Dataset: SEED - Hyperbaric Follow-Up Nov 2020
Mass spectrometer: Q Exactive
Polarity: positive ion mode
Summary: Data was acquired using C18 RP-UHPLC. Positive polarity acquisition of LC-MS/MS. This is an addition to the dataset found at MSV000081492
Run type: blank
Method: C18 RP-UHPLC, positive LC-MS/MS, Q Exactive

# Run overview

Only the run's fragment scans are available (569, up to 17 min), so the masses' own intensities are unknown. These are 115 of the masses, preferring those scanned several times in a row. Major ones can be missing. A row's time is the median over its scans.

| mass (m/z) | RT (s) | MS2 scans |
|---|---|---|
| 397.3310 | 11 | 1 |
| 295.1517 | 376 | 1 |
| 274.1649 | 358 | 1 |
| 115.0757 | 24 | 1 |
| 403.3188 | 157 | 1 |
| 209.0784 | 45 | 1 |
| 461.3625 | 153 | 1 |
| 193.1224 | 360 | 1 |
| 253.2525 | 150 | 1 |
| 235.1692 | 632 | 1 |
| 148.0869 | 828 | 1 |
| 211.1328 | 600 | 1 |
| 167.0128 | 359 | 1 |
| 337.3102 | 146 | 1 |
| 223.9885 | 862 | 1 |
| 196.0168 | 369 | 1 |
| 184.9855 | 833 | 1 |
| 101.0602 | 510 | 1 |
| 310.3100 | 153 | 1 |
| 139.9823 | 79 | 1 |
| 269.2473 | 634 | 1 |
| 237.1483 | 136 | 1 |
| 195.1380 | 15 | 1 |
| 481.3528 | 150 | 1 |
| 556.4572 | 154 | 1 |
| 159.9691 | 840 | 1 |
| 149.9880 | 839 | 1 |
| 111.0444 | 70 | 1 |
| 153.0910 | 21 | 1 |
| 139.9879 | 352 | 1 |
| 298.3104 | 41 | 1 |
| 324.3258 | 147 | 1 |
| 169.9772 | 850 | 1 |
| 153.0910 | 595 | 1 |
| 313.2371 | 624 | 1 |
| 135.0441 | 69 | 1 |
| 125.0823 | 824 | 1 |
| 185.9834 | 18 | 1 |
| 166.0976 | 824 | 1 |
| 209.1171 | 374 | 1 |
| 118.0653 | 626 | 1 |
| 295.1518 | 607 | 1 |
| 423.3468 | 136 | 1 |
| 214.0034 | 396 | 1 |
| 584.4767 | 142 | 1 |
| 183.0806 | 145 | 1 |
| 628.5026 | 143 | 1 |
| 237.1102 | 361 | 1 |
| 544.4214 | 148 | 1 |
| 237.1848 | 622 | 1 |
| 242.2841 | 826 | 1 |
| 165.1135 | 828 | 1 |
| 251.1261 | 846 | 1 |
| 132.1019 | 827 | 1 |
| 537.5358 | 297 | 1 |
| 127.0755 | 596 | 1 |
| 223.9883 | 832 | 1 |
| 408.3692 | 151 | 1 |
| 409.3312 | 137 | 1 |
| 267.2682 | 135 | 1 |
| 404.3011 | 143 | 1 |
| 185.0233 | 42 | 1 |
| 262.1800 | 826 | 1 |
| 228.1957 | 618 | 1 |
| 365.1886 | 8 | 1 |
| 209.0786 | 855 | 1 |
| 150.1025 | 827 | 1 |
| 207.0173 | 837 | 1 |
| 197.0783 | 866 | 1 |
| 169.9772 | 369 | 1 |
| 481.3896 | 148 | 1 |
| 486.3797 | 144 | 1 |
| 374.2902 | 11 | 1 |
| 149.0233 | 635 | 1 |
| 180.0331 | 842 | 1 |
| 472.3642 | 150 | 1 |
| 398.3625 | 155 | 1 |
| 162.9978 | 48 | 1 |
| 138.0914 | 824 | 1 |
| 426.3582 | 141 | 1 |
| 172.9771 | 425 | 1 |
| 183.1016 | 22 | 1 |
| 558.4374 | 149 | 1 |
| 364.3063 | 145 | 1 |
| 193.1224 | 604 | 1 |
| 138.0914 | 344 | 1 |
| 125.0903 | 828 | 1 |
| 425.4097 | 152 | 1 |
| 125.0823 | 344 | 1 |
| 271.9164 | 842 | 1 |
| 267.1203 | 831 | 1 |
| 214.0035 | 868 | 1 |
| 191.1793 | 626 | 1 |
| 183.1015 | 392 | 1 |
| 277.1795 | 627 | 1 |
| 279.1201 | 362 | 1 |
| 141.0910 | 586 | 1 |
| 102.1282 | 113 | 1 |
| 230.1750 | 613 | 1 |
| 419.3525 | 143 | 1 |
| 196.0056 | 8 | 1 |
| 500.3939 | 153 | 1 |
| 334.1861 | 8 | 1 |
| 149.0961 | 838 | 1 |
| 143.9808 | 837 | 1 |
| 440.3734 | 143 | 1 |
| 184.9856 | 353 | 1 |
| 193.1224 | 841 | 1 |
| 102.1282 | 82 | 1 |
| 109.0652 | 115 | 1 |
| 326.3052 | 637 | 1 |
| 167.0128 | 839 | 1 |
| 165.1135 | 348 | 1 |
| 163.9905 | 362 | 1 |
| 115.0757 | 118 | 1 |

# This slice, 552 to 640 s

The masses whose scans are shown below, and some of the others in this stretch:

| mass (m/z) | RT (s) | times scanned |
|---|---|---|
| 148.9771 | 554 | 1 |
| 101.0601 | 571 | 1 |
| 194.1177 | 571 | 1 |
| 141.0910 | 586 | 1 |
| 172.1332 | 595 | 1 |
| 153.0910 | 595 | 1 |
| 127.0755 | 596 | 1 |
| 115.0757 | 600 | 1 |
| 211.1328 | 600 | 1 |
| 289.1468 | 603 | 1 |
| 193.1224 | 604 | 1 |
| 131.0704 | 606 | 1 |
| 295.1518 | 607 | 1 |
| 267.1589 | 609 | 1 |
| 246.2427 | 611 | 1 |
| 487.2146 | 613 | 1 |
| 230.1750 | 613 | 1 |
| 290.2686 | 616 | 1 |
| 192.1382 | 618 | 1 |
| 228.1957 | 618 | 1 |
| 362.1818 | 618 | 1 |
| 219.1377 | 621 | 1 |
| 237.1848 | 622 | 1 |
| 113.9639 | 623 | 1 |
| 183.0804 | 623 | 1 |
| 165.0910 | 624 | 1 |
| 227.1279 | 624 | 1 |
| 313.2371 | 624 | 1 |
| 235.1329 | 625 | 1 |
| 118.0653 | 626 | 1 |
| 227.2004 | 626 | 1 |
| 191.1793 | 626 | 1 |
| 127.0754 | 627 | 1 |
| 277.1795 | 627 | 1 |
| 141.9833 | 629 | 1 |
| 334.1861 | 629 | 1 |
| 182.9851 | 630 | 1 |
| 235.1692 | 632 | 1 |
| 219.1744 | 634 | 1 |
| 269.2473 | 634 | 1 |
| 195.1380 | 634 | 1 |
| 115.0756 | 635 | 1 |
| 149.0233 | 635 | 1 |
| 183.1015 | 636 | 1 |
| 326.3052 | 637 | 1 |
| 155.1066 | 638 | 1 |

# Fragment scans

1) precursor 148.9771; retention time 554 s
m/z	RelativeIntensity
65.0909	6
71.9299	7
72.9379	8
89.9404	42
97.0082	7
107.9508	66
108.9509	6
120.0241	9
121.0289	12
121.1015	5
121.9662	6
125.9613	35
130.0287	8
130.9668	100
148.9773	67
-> Reads as inorganic or metal-containing ion.

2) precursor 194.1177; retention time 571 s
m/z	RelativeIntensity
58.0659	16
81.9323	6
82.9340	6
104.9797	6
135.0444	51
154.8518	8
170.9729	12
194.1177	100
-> Ion C11H16NO2+, likely [M+H]+ of C11H15NO2; structure open. This scan alone may not settle the call.
Structure candidates for C11H15NO2 [M+H]+, most likely first:
  1,3-Benzodioxolylbutanamine, CCC(N)Cc1ccc2c(c1)OCO2 10%
  CNC(C)Cc1cccc(C(=O)O)c1 (in silico) 4%
  4-[[ethyl(methyl)amino]methyl]benzoic acid, CCN(C)Cc1ccc(C(=O)O)cc1 3%
  not listed 83%
Annotated peaks:
  194.1177 C11H16NO2+ (precursor)
  135.0444 C8H7O2+ loss of C3H9N
  58.0659 C3H8N+

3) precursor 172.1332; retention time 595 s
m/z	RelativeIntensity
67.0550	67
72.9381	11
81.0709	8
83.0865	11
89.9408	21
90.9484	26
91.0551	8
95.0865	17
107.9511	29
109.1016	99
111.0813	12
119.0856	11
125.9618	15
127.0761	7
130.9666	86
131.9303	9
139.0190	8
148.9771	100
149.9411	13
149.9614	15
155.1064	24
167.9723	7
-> Ion C9H18NO2+, likely [M+NH4]+ of C9H14O2; structure open. Some main peaks are unassigned, so the spectrum may be mixed.

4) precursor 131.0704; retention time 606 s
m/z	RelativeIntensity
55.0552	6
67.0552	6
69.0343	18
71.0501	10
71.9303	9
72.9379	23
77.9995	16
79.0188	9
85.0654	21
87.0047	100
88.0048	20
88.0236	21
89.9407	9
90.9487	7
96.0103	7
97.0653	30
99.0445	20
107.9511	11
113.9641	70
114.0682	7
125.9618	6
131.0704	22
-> Ion formula probably C6H11O3+. Some main peaks are unassigned, so the spectrum may be mixed.

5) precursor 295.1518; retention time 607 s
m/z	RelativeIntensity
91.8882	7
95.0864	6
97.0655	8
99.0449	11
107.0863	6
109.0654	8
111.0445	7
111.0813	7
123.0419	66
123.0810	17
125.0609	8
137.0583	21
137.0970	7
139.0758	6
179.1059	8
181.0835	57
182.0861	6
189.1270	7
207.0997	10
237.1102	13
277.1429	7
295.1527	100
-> Ion C14H24NaO5+, likely [M+Na]+ of C14H24O5; structure open.
Annotated peaks:
  295.1527 C14H24NaO5+ (precursor)
  237.1102 C11H18NaO4+ loss of C3H6O
  207.0997 C10H16NaO3+ loss of C4H8O2
  189.1270 C13H17O+
  181.0835 C8H14NaO3+
  139.0758 C8H11O2+
  137.0970 C9H13O+
  137.0583 C6H10NaO2+
  125.0609 C7H9O2+
  123.0419 C5H8NaO2+
  111.0813 C7H11O+
  111.0445 C6H7O2+
  109.0654 C7H9O+
  107.0863 C8H11+
  99.0449 C5H7O2+
  97.0655 C6H9O+
  95.0864 C7H11+

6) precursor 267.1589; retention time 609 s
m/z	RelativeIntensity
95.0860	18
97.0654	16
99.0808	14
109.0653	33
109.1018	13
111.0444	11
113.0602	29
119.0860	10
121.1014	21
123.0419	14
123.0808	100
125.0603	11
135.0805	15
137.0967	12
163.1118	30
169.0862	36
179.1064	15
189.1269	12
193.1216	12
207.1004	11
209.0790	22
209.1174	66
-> Ion formula C15H23O4+; adduct and structure open.
Annotated peaks:
  209.1174 C12H17O3+ loss of C3H6O
  179.1064 C11H15O2+ loss of C4H8O2
  169.0862 C9H13O3+ loss of C6H10O
  163.1118 C11H15O+
  137.0967 C9H13O+
  135.0805 C9H11O+
  125.0603 C7H9O2+
  121.1014 C9H13+
  119.0860 C9H11+
  113.0602 C6H9O2+
  111.0444 C6H7O2+
  109.1018 C8H13+
  109.0653 C7H9O+
  99.0808 C6H11O+
  97.0654 C6H9O+
  95.0860 C7H11+

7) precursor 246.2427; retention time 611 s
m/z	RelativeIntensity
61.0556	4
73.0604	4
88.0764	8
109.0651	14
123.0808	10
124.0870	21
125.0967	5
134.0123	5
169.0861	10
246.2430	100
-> Ion formula C14H32NO2+; adduct and structure open. This scan alone may not settle the call.

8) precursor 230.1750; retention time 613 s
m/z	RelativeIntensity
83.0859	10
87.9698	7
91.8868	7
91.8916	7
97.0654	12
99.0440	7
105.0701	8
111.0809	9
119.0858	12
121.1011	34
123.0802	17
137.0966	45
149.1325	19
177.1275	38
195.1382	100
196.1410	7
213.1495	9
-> Ion C12H24NO3+, likely [M+NH4]+ of C12H20O3; structure open.
Annotated peaks:
  213.1495 C12H21O3+ loss of NH3
  195.1382 C12H19O2+ loss of H2O + NH3
  177.1275 C12H17O+ loss of 2 H2O + NH3
  149.1325 C11H17+
  137.0966 C9H13O+
  121.1011 C9H13+
  119.0858 C9H11+
  111.0809 C7H11O+
  105.0701 C8H9+
  99.0440 C5H7O2+
  97.0654 C6H9O+
  83.0859 C6H11+

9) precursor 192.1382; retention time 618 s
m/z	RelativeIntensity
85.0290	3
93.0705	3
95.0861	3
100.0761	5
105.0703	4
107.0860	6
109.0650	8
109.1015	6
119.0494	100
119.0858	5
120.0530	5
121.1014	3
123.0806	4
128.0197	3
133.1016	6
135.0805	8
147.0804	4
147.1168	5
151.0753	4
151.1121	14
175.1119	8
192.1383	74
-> Ion formula C12H18NO+; adduct and structure open.
Annotated peaks:
  192.1383 C12H18NO+ (precursor)
  175.1119 C12H15O+ loss of NH3
  151.1121 C10H15O+ loss of C2H3N
  147.1168 C11H15+ loss of CH3NO
  135.0805 C9H11O+ loss of C3H7N
  133.1016 C10H13+ loss of C2H5NO
  119.0858 C9H11+ loss of C3H7NO
  119.0494 C8H7O+ loss of C4H11N
  109.1015 C8H13+ loss of C4H5NO
  109.0650 C7H9O+ loss of C5H9N
  107.0860 C8H11+ loss of C4H7NO
  105.0703 C8H9+ loss of C4H9NO
  100.0761 C5H10NO+ loss of C7H8

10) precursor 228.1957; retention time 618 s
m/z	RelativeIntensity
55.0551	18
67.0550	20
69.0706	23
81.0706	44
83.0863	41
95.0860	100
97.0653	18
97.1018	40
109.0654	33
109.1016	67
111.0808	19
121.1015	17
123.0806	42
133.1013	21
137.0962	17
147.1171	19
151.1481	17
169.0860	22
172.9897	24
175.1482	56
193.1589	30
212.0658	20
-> Ion formula C13H26NO2+; adduct and structure open. Likely class: Fatty Acyls.
Annotated peaks:
  193.1589 C13H21O+ loss of H2O + NH3
  175.1482 C13H19+ loss of 2 H2O + NH3
  151.1481 C11H19+ loss of C2H7NO2
  147.1171 C11H15+
  133.1013 C10H13+
  121.1015 C9H13+
  111.0808 C7H11O+
  109.1016 C8H13+
  109.0654 C7H9O+
  97.1018 C7H13+
  97.0653 C6H9O+
  95.0860 C7H11+
  83.0863 C6H11+
  81.0706 C6H9+
  69.0706 C5H9+
  67.0550 C5H7+
  55.0551 C4H7+

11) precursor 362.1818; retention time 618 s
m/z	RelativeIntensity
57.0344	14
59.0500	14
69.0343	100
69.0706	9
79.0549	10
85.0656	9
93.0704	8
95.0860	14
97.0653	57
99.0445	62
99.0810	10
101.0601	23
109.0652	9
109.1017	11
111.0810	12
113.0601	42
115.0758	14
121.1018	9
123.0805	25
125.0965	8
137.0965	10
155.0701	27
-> Ion C16H28NO8+, likely [M+NH4]+ of C16H24O8; structure open.
Annotated peaks:
  155.0701 C8H11O3+
  137.0965 C9H13O+
  125.0965 C8H13O+
  121.1018 C9H13+
  115.0758 C6H11O2+
  113.0601 C6H9O2+
  111.0810 C7H11O+
  109.1017 C8H13+
  109.0652 C7H9O+
  101.0601 C5H9O2+
  99.0810 C6H11O+
  99.0445 C5H7O2+
  97.0653 C6H9O+
  95.0860 C7H11+
  93.0704 C7H9+
  85.0656 C5H9O+
  79.0549 C6H7+
  69.0706 C5H9+
  69.0343 C4H5O+
  59.0500 C3H7O+
  57.0344 C3H5O+

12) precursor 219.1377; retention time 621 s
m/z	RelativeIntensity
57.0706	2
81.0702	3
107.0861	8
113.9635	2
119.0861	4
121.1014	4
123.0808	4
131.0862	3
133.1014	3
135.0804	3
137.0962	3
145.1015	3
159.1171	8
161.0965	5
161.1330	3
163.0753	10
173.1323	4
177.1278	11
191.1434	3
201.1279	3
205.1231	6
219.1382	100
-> Ion formula C14H19O2+; adduct and structure open.
Annotated peaks:
  219.1382 C14H19O2+ (precursor)
  205.1231 C13H17O2+ loss of CH2
  201.1279 C14H17O+ loss of H2O
  191.1434 C13H19O+ loss of CO
  177.1278 C12H17O+ loss of C2H2O
  173.1323 C13H17+ loss of CH2O2
  163.0753 C10H11O2+ loss of C4H8
  161.1330 C12H17+ loss of C2H2O2
  161.0965 C11H13O+ loss of C3H6O
  159.1171 C12H15+ loss of C2H4O2
  145.1015 C11H13+ loss of C3H6O2
  137.0962 C9H13O+ loss of C5H6O
  135.0804 C9H11O+ loss of C5H8O
  133.1014 C10H13+ loss of C4H6O2
  131.0862 C10H11+ loss of C4H8O2
  121.1014 C9H13+ loss of C5H6O2
  119.0861 C9H11+
  107.0861 C8H11+
  81.0702 C6H9+
  57.0706 C4H9+

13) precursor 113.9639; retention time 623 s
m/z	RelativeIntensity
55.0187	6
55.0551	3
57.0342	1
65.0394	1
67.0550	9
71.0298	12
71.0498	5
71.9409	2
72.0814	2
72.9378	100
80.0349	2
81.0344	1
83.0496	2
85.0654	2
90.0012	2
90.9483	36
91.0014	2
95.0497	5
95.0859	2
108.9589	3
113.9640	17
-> Reads as iron adduct ion (FeC2H4NO+).

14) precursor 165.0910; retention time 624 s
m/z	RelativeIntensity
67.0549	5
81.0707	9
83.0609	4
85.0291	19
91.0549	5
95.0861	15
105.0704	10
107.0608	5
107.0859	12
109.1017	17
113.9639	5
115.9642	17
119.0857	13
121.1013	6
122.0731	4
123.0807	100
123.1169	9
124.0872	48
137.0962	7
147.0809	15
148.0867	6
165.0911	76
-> Ion C10H13O2+, likely [M+H]+ of C10H12O2; structure open.
Annotated peaks:
  165.0911 C10H13O2+ (precursor)
  147.0809 C10H11O+ loss of H2O
  137.0962 C9H13O+ loss of CO
  121.1013 C9H13+ loss of CO2
  119.0857 C9H11+ loss of CH2O2
  109.1017 C8H13+ loss of C2O2
  107.0859 C8H11+ loss of C2H2O2
  105.0704 C8H9+ loss of C2H4O2
  95.0861 C7H11+ loss of C3H2O2
  91.0549 C7H7+ loss of C3H6O2
  85.0291 C4H5O2+ loss of C6H8
  81.0707 C6H9+ loss of C4H4O2
  67.0549 C5H7+ loss of C5H6O2

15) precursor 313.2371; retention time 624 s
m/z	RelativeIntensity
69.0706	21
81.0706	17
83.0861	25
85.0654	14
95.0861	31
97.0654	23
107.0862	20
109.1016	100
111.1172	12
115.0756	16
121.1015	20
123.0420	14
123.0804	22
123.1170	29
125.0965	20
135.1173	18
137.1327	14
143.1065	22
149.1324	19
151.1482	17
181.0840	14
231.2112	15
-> Ion formula C18H33O4+; adduct and structure open.
Annotated peaks:
  231.2112 C17H27+
  151.1482 C11H19+
  149.1324 C11H17+
  143.1065 C8H15O2+
  137.1327 C10H17+
  135.1173 C10H15+
  125.0965 C8H13O+
  123.1170 C9H15+
  121.1015 C9H13+
  115.0756 C6H11O2+
  111.1172 C8H15+
  109.1016 C8H13+
  107.0862 C8H11+
  97.0654 C6H9O+
  95.0861 C7H11+
  85.0654 C5H9O+
  83.0861 C6H11+
  81.0706 C6H9+
  69.0706 C5H9+

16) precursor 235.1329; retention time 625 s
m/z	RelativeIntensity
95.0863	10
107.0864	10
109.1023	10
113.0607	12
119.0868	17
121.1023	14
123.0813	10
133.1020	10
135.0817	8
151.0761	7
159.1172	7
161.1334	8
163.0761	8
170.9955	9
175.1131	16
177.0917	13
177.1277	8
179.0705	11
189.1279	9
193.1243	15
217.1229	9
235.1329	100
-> Ion formula C14H19O3+; adduct and structure open.
Annotated peaks:
  235.1329 C14H19O3+ (precursor)
  217.1229 C14H17O2+ loss of H2O
  189.1279 C13H17O+ loss of CH2O2
  179.0705 C10H11O3+ loss of C4H8
  177.1277 C12H17O+ loss of C2H2O2
  177.0917 C11H13O2+ loss of C3H6O
  175.1131 C12H15O+ loss of C2H4O2
  163.0761 C10H11O2+ loss of C4H8O
  161.1334 C12H17+ loss of C2H2O3
  159.1172 C12H15+ loss of C2H4O3
  151.0761 C9H11O2+ loss of C5H8O
  135.0817 C9H11O+
  133.1020 C10H13+
  121.1023 C9H13+
  119.0868 C9H11+
  113.0607 C6H9O2+
  109.1023 C8H13+
  107.0864 C8H11+
  95.0863 C7H11+

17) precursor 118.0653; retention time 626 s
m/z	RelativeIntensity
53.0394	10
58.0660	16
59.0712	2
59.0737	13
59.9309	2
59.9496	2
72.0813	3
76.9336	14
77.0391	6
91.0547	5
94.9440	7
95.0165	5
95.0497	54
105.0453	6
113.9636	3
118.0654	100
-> Ion formula C8H8N+; adduct and structure open.

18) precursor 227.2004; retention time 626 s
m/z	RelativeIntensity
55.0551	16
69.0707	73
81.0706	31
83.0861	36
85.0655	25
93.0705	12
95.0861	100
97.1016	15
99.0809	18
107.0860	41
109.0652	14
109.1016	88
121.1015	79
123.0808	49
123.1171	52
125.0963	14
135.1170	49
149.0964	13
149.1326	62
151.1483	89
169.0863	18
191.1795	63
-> Ion C14H27O2+, likely [M+H]+ of C14H26O2; structure open.
Annotated peaks:
  191.1795 C14H23+ loss of 2 H2O
  151.1483 C11H19+ loss of C3H8O2
  149.1326 C11H17+
  125.0963 C8H13O+
  123.1171 C9H15+
  121.1015 C9H13+
  109.1016 C8H13+
  109.0652 C7H9O+
  107.0860 C8H11+
  99.0809 C6H11O+
  97.1016 C7H13+
  95.0861 C7H11+
  93.0705 C7H9+
  85.0655 C5H9O+
  83.0861 C6H11+
  81.0706 C6H9+
  69.0707 C5H9+
  55.0551 C4H7+

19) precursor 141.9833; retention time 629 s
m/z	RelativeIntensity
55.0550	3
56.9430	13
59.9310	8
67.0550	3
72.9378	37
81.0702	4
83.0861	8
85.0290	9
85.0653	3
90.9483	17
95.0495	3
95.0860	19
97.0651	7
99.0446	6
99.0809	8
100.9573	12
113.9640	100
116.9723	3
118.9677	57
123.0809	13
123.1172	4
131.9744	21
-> Reads as inorganic or metal-containing ion.

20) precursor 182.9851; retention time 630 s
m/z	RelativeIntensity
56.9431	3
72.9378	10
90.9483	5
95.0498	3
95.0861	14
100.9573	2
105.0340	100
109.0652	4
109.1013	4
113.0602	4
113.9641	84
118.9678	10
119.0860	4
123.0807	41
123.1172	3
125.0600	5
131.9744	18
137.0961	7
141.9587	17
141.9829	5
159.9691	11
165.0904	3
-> Reads as iron adduct ion (FeC5H7N2O2+).

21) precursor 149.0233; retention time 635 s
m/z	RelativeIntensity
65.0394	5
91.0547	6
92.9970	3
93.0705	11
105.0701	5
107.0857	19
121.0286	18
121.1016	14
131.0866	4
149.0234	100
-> Ion formula C8H5O3+; adduct and structure open.

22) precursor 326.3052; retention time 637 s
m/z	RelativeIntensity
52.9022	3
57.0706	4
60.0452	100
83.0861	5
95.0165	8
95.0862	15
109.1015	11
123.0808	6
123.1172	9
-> Ion C20H40NO2+, likely [M+H]+ of C20H39NO2; structure open.
Annotated peaks:
  123.1172 C9H15+
  109.1015 C8H13+
  95.0862 C7H11+
  83.0861 C6H11+
  60.0452 C2H6NO+
  57.0706 C4H9+

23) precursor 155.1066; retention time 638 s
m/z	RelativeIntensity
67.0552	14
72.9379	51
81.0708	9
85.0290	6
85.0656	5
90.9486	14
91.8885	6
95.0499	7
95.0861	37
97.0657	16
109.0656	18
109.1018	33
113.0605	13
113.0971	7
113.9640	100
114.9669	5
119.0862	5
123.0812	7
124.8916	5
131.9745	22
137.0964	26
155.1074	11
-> Ion C9H15O2+, likely [M+H]+ of C9H14O2; structure open. Some main peaks are unassigned, so the spectrum may be mixed.

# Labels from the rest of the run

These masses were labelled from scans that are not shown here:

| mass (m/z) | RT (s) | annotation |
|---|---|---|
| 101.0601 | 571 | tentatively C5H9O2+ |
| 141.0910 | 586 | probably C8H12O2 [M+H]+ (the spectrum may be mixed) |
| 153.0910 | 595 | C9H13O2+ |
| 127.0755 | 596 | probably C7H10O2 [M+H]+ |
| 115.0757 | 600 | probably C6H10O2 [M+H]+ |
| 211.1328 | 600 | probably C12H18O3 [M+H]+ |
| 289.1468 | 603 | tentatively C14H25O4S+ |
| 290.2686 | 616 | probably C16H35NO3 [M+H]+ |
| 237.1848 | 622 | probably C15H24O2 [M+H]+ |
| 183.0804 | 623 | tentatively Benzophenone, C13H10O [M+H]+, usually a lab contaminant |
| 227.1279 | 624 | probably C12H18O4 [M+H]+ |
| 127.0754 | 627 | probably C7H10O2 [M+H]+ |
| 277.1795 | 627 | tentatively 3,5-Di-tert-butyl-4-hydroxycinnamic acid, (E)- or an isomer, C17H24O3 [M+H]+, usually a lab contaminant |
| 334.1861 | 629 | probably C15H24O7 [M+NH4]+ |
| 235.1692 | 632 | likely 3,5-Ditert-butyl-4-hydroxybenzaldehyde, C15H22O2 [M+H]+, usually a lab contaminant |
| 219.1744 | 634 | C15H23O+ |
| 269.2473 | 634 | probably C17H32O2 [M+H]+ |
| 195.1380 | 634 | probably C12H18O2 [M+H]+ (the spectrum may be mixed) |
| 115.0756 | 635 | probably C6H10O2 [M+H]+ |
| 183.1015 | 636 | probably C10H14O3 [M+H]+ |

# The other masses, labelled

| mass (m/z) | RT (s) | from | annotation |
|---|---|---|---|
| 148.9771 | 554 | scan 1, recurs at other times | probably an inorganic or metal-containing ion (perhaps background, or a peak's tail) |
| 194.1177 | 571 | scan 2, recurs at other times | probably C11H15NO2 [M+H]+ (perhaps background, or a peak's tail) |
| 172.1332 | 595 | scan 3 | probably C9H14O2 [M+NH4]+ (the spectrum may be mixed) |
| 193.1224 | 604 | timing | probably [M+H-H2O]+ of the molecule that gives 211.1328 (C12H18O3) |
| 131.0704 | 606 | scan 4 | tentatively C6H11O3+ (the spectrum may be mixed) |
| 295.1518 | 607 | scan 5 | probably C14H24O5 [M+Na]+ |
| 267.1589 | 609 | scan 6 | C15H23O4+ |
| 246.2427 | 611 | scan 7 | probably C14H32NO2+ |
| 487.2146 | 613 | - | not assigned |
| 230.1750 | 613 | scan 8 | probably C12H20O3 [M+NH4]+ |
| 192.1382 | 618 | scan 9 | C12H18NO+ |
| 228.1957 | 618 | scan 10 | C13H26NO2+ |
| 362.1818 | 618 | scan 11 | probably C16H24O8 [M+NH4]+ |
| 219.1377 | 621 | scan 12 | C14H19O2+ |
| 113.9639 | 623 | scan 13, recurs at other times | probably an iron adduct ion (perhaps background, or a peak's tail) |
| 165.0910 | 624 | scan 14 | probably C10H12O2 [M+H]+ |
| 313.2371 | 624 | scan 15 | C18H33O4+ |
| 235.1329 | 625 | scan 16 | C14H19O3+ |
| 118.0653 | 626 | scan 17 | probably C8H8N+ |
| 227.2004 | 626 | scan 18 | probably C14H26O2 [M+H]+ |
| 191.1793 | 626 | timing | probably [M+H-2H2O]+ of the molecule that gives 227.2004 (C14H26O2) |
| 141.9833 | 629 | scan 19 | probably an inorganic or metal-containing ion |
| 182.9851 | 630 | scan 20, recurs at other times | probably an iron adduct ion (perhaps background, or a peak's tail) |
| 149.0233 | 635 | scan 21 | probably C8H5O3+ |
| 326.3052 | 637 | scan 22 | probably C20H39NO2 [M+H]+ |
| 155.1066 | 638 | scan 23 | probably C9H14O2 [M+H]+ (the spectrum may be mixed) |

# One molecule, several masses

- At 600 s, 2 masses probably come from one molecule, C12H18O3: 211.1328 [M+H]+ and 193.1224 [M+H-H2O]+.
- At 626 s, 2 masses probably come from one molecule, C14H26O2: 227.2004 [M+H]+ and 191.1793 [M+H-2H2O]+.